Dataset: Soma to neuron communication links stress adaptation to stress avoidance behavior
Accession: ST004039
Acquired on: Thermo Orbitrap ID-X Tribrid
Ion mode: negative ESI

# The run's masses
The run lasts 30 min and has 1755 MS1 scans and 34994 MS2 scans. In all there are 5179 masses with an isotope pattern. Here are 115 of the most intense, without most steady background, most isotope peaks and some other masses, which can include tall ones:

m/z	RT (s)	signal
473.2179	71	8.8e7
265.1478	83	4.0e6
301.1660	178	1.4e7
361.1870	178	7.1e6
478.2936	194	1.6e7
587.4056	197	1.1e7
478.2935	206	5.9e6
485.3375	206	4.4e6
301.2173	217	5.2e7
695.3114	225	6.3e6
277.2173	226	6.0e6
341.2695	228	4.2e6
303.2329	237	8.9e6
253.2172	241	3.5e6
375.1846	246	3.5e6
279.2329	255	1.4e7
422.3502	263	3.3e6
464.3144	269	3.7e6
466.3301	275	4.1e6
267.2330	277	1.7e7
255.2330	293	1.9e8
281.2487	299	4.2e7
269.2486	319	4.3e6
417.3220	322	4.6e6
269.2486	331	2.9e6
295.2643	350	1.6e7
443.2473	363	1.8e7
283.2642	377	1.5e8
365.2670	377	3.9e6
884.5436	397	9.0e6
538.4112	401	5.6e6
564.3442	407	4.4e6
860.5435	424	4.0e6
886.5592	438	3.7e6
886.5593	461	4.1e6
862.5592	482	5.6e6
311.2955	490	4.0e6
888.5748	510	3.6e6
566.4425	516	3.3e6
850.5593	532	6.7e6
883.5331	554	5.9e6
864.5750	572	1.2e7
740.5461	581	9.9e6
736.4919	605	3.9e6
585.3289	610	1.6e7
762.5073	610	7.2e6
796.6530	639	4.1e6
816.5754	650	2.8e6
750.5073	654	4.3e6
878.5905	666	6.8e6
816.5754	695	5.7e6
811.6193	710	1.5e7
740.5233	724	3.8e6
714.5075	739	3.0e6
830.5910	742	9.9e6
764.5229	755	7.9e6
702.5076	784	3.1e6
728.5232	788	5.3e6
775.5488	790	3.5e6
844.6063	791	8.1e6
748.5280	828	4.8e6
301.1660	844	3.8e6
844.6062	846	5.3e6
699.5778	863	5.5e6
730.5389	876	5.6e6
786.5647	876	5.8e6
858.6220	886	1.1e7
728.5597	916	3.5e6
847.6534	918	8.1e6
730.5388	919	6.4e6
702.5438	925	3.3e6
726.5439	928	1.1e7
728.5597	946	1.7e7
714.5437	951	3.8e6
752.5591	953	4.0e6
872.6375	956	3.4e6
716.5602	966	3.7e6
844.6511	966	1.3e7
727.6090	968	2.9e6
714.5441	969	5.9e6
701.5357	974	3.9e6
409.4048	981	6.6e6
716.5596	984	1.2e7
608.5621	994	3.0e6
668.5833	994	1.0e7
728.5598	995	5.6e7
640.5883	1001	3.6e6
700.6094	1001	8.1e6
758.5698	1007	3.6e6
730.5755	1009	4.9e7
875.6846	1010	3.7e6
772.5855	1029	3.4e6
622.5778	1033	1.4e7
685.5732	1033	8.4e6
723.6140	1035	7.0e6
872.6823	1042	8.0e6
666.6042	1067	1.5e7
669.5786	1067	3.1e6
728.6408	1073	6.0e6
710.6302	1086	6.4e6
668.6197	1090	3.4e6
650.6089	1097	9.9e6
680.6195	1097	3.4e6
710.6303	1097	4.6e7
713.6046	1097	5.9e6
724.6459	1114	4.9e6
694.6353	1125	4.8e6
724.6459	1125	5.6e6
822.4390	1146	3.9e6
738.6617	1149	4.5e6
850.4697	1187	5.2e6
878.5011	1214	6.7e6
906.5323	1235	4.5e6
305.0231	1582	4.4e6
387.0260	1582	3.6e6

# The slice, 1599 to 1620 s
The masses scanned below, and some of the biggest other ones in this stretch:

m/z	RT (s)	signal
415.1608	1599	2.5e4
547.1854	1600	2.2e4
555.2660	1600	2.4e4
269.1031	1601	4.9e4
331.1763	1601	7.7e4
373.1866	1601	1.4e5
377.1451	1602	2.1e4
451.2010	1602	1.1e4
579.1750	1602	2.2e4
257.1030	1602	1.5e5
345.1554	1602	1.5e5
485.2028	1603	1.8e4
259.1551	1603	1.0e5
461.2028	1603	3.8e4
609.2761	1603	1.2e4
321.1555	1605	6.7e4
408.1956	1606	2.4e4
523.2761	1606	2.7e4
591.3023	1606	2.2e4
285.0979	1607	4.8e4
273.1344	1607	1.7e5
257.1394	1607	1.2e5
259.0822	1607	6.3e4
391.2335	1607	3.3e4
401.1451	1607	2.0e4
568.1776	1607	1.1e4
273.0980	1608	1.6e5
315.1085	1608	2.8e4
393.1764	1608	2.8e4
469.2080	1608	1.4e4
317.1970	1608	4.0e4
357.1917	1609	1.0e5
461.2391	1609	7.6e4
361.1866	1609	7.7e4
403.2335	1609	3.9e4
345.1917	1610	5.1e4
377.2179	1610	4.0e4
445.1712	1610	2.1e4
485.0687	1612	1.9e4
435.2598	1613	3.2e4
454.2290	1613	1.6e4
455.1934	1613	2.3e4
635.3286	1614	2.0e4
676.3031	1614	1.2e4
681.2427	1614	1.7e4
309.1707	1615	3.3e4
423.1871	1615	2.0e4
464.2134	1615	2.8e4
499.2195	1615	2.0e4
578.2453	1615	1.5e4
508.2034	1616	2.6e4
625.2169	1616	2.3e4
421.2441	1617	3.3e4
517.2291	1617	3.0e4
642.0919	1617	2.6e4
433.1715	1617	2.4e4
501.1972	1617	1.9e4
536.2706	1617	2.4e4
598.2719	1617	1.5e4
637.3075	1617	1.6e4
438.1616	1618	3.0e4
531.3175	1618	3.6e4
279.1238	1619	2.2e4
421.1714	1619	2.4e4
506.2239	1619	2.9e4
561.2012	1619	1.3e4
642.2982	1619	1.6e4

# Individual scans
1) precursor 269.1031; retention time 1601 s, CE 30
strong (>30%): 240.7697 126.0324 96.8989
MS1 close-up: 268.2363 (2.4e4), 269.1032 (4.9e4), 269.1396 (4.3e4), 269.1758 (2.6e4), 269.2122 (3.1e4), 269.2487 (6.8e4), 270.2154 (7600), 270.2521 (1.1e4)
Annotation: Best ion formula, uncertain: C13H17O6-. A better scan would help confirm this. The spectrum may be mixed.

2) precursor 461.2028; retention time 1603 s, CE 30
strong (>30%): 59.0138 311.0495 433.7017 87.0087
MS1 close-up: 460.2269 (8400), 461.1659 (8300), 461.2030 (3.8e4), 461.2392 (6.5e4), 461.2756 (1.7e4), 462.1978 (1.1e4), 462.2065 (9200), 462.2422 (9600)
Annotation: Ion formula C21H33O11-; adduct and structure open. This ion alone may not settle the call.
Fragment ions: 59.0138 C2H3O2-; 87.0087 C3H3O3-

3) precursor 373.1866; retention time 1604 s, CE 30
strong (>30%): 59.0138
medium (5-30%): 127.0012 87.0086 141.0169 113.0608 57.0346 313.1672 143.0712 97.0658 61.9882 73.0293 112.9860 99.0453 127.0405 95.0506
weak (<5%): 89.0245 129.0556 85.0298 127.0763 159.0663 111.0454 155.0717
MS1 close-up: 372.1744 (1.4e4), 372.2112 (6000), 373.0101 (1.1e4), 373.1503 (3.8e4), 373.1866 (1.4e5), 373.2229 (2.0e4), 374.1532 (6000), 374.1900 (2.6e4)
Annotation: Ion formula C18H29O8-; adduct and structure open.
Fragment ions: 57.0346 C3H5O-; 59.0138 C2H3O2-; 73.0293 C3H5O2-; 85.0298 C4H5O2-; 87.0086 C3H3O3-; 89.0245 C3H5O3-; 95.0506 C6H7O-; 97.0658 C6H9O-; 99.0453 C5H7O2-; 113.0608 C6H9O2-; 127.0405 C6H7O3-; 129.0556 C6H9O3-; 143.0712 C7H11O3-

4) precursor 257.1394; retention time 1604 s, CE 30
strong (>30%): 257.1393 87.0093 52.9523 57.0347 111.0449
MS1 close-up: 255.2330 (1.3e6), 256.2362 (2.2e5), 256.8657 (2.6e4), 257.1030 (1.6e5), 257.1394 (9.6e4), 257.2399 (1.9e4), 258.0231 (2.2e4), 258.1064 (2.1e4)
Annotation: Ion formula C13H21O5-; adduct and structure open.
Fragment ions: 57.0347 C3H5O-; 87.0093 C3H3O3-; 111.0449 C6H7O2-; 257.1393 C13H21O5- precursor

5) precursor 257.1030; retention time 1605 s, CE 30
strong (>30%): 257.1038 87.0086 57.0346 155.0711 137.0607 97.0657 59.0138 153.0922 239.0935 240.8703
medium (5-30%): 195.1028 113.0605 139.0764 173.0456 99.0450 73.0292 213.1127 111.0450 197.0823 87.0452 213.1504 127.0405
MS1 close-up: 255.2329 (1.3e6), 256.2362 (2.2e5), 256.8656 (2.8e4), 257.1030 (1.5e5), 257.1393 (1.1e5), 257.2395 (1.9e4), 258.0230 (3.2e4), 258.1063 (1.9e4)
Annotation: Ion formula C12H17O6-; adduct and structure open.
Fragment ions: 57.0346 C3H5O-; 59.0138 C2H3O2-; 73.0292 C3H5O2-; 87.0086 C3H3O3-; 87.0452 C4H7O2-; 97.0657 C6H9O-; 99.0450 C5H7O2-; 111.0450 C6H7O2-; 113.0605 C6H9O2-; 127.0405 C6H7O3-; 137.0607 C8H9O2-; 139.0764 C8H11O2-; 153.0922 C9H13O2-; 155.0711 C8H11O3-; 173.0456 C7H9O5- (loss of C5H8O); 195.1028 C11H15O3- (loss of CH2O3); 197.0823 C10H13O4- (loss of C2H4O2); 213.1127 C11H17O4- (loss of CO2); 239.0935 C12H15O5- (loss of H2O); 257.1038 C12H17O6- precursor

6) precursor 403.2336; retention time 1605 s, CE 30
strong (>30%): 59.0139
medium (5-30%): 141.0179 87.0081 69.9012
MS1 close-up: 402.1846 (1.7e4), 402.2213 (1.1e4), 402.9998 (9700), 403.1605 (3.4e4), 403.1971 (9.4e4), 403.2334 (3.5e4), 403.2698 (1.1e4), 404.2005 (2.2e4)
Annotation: Ion formula C20H35O8-; adduct and structure open.
Fragment ions: 59.0139 C2H3O2-; 87.0081 C3H3O3-

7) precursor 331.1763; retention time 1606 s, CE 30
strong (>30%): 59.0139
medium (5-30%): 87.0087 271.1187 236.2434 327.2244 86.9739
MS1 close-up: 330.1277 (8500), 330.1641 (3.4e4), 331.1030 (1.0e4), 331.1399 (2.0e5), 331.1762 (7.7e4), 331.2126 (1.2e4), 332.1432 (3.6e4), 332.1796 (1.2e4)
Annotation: Ion formula C16H27O7-; adduct and structure open.
Fragment ions: 59.0139 C2H3O2-; 87.0087 C3H3O3-; 271.1187 C13H19O6- (loss of C3H8O)

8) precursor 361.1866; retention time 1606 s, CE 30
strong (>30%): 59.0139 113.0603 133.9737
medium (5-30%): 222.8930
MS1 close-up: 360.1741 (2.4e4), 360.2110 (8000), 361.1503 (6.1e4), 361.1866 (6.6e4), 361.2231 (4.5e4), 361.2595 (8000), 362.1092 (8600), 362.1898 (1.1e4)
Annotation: Ion formula C17H29O8-; adduct and structure open.
Fragment ions: 59.0139 C2H3O2-; 113.0603 C6H9O2-

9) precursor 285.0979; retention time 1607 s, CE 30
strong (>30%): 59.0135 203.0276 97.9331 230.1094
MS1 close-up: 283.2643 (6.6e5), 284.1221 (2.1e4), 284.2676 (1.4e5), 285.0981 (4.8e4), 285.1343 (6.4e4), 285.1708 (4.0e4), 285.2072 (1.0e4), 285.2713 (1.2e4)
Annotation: Best ion formula, uncertain: C13H17O7-. The spectrum may be mixed.

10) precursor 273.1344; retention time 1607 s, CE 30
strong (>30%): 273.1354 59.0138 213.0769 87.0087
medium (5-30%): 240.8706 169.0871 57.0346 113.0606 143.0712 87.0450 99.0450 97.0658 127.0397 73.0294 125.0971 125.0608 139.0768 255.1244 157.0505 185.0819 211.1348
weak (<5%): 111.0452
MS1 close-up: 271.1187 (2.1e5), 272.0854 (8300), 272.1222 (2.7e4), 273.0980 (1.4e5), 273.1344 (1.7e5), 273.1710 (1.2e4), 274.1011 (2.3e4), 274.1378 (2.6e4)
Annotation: Ion formula C13H21O6-; adduct and structure open.
Fragment ions: 57.0346 C3H5O-; 59.0138 C2H3O2-; 73.0294 C3H5O2-; 87.0087 C3H3O3-; 87.0450 C4H7O2-; 97.0658 C6H9O-; 99.0450 C5H7O2-; 111.0452 C6H7O2-; 113.0606 C6H9O2-; 125.0608 C7H9O2-; 125.0971 C8H13O-; 127.0397 C6H7O3-; 139.0768 C8H11O2-; 143.0712 C7H11O3-; 157.0505 C7H9O4-; 169.0871 C9H13O3-; 185.0819 C9H13O4- (loss of C4H8O2); 211.1348 C12H19O3- (loss of CH2O3); 213.0769 C10H13O5- (loss of C3H8O); 255.1244 C13H19O5- (loss of H2O); 273.1354 C13H21O6- precursor

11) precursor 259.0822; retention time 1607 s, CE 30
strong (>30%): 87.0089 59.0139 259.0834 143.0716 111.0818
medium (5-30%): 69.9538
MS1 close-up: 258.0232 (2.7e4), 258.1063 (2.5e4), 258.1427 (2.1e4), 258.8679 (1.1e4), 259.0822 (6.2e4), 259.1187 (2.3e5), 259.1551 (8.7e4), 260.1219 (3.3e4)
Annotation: Ion formula C11H15O7-; adduct and structure open.
Fragment ions: 59.0139 C2H3O2-; 87.0089 C3H3O3-; 111.0818 C7H11O-; 143.0716 C7H11O3-; 259.0834 C11H15O7- precursor

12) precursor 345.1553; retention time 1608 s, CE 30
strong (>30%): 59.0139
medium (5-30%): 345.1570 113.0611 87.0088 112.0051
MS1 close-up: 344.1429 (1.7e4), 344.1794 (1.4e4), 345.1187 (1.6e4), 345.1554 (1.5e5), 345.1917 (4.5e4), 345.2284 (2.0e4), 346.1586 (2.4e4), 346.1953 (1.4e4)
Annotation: Ion formula C16H25O8-; adduct and structure open.
Fragment ions: 59.0139 C2H3O2-; 87.0088 C3H3O3-; 113.0611 C6H9O2-; 345.1570 C16H25O8- precursor

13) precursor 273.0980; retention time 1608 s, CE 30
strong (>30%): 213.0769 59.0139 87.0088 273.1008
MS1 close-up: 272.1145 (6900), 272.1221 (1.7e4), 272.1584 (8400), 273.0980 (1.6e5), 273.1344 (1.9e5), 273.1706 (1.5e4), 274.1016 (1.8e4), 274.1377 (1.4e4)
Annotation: Ion formula C12H17O7-; adduct and structure open.
Fragment ions: 59.0139 C2H3O2-; 87.0088 C3H3O3-; 213.0769 C10H13O5- (loss of C2H4O2); 273.1008 C12H17O7- precursor

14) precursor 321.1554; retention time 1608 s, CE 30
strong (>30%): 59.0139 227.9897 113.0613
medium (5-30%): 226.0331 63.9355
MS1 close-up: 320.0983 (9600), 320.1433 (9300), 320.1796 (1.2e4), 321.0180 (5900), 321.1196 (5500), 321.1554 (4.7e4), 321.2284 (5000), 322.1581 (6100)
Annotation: Ion formula C14H25O8-; adduct and structure open.
Fragment ions: 59.0139 C2H3O2-; 113.0613 C6H9O2-

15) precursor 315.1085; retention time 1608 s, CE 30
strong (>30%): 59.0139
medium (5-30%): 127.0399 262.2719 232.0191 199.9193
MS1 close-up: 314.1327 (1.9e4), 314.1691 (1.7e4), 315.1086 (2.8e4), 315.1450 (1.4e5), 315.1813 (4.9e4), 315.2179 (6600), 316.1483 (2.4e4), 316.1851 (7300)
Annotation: Ion formula C14H19O8-; adduct and structure open.
Fragment ions: 59.0139 C2H3O2-; 127.0399 C6H7O3-

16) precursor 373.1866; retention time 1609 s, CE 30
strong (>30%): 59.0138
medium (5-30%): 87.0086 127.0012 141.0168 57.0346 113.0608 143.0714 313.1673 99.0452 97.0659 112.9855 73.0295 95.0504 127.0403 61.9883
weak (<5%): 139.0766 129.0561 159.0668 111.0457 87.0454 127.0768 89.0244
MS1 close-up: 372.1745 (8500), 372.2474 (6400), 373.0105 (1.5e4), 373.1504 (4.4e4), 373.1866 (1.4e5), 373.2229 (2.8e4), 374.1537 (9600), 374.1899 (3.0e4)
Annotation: Ion formula C18H29O8-; adduct and structure open.
Fragment ions: 57.0346 C3H5O-; 59.0138 C2H3O2-; 73.0295 C3H5O2-; 87.0086 C3H3O3-; 95.0504 C6H7O-; 97.0659 C6H9O-; 99.0452 C5H7O2-; 113.0608 C6H9O2-; 127.0403 C6H7O3-; 129.0561 C6H9O3-; 139.0766 C8H11O2-; 143.0714 C7H11O3-; 159.0668 C7H11O4-

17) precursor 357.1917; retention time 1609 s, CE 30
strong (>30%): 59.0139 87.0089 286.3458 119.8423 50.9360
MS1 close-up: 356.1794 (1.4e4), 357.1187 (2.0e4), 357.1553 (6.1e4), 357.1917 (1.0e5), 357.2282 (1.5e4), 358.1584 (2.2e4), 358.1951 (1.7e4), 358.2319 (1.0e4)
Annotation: Ion formula C18H29O7-; adduct and structure open.
Fragment ions: 59.0139 C2H3O2-; 87.0089 C3H3O3-

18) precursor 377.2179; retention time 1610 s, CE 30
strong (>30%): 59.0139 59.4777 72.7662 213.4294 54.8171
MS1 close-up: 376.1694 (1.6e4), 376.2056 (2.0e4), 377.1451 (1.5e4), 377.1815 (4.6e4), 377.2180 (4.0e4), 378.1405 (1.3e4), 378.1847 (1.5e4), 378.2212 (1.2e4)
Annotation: Ion formula C18H33O8-; adduct and structure open. This ion alone may not settle the call. Much of the strong signal is not assigned to this ion. The spectrum may be mixed.

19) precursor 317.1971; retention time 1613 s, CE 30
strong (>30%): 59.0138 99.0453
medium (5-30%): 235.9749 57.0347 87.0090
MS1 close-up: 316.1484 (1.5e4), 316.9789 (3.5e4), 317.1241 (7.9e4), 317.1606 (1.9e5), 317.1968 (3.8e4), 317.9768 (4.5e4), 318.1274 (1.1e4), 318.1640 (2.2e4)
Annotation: Ion formula C16H29O6-; adduct and structure open.
Fragment ions: 57.0347 C3H5O-; 59.0138 C2H3O2-; 87.0090 C3H3O3-; 99.0453 C5H7O2-

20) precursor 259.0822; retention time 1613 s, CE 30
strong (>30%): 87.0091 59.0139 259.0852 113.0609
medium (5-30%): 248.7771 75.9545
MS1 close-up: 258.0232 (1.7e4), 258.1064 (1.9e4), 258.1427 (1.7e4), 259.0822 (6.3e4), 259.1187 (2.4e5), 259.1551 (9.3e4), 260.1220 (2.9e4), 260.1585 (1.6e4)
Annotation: Ion formula C11H15O7-; adduct and structure open.
Fragment ions: 59.0139 C2H3O2-; 87.0091 C3H3O3-; 113.0609 C6H9O2-; 259.0852 C11H15O7- precursor
Chance of each structure for C11H16O7 [M-H]-: CC(=O)OC1C(C)OC(O)(C(C)=O)C1(O)C(C)=O (9%); CC(=O)C1(O)OC(C)C(O)(C(C)=O)C1(O)C(C)=O (6%); CC(=O)OC1C(C)OC(O)(C(C)=O)C1OC(C)=O (5%); none of these (80%)

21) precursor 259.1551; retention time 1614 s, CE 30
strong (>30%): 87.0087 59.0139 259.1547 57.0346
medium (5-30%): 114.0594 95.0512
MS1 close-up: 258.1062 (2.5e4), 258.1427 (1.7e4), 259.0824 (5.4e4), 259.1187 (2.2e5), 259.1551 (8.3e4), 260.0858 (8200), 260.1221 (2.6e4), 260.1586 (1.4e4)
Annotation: Ion formula C13H23O5-; adduct and structure open.
Fragment ions: 57.0346 C3H5O-; 59.0139 C2H3O2-; 87.0087 C3H3O3-; 95.0512 C6H7O-; 259.1547 C13H23O5- precursor

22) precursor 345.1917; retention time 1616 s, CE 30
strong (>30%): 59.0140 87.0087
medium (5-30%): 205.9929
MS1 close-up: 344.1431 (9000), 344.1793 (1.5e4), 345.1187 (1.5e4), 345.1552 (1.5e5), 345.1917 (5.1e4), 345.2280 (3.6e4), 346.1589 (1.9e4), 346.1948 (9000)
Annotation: Best ion formula, uncertain: C17H29O7-. The spectrum may be mixed.
Fragment ions: 59.0140 C2H3O2-; 87.0087 C3H3O3-

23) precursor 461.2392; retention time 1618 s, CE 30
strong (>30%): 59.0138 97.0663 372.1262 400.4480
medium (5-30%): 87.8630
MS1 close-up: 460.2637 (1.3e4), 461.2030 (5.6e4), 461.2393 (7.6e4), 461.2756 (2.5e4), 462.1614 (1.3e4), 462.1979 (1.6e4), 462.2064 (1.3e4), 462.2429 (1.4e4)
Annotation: Best ion formula, uncertain: C22H37O10-. The spectrum may be mixed.
Fragment ions: 59.0138 C2H3O2-; 97.0663 C6H9O-

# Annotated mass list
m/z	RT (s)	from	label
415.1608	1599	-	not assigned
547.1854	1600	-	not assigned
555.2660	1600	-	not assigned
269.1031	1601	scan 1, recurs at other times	tentatively C13H17O6- (the spectrum may be mixed) (perhaps background, or a peak's tail)
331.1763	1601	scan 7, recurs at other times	C16H27O7- (perhaps background, or a peak's tail)
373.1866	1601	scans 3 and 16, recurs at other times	C18H29O8- (perhaps background, or a peak's tail)
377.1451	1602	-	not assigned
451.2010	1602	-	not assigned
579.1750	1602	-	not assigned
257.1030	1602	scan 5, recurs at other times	C12H17O6- (perhaps background, or a peak's tail)
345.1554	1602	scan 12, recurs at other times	C16H25O8- (perhaps background, or a peak's tail)
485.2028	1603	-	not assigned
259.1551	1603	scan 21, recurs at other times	C13H23O5- (perhaps background, or a peak's tail)
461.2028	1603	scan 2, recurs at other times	probably C21H33O11- (perhaps background, or a peak's tail)
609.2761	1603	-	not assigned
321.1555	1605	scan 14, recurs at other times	C14H25O8- (perhaps background, or a peak's tail)
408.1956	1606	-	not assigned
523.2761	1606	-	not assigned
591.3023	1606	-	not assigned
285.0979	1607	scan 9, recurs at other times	tentatively C13H17O7- (the spectrum may be mixed) (perhaps background, or a peak's tail)
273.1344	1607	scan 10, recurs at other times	C13H21O6- (perhaps background, or a peak's tail)
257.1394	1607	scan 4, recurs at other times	C13H21O5- (perhaps background, or a peak's tail)
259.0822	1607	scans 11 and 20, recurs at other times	C11H15O7- (perhaps background, or a peak's tail)
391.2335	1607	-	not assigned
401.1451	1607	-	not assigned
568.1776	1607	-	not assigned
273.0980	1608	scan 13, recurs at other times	C12H17O7- (perhaps background, or a peak's tail)
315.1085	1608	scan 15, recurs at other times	C14H19O8- (perhaps background, or a peak's tail)
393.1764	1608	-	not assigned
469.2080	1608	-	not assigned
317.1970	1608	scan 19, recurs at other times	C16H29O6- (perhaps background, or a peak's tail)
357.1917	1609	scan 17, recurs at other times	C18H29O7- (perhaps background, or a peak's tail)
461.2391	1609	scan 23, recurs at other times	tentatively C22H37O10- (the spectrum may be mixed) (perhaps background, or a peak's tail)
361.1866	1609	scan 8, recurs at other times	C17H29O8- (perhaps background, or a peak's tail)
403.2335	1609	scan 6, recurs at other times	C20H35O8- (perhaps background, or a peak's tail)
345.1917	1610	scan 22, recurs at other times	tentatively C17H29O7- (the spectrum may be mixed) (perhaps background, or a peak's tail)
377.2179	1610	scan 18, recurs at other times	probably C18H33O8- (the spectrum may be mixed) (perhaps background, or a peak's tail)
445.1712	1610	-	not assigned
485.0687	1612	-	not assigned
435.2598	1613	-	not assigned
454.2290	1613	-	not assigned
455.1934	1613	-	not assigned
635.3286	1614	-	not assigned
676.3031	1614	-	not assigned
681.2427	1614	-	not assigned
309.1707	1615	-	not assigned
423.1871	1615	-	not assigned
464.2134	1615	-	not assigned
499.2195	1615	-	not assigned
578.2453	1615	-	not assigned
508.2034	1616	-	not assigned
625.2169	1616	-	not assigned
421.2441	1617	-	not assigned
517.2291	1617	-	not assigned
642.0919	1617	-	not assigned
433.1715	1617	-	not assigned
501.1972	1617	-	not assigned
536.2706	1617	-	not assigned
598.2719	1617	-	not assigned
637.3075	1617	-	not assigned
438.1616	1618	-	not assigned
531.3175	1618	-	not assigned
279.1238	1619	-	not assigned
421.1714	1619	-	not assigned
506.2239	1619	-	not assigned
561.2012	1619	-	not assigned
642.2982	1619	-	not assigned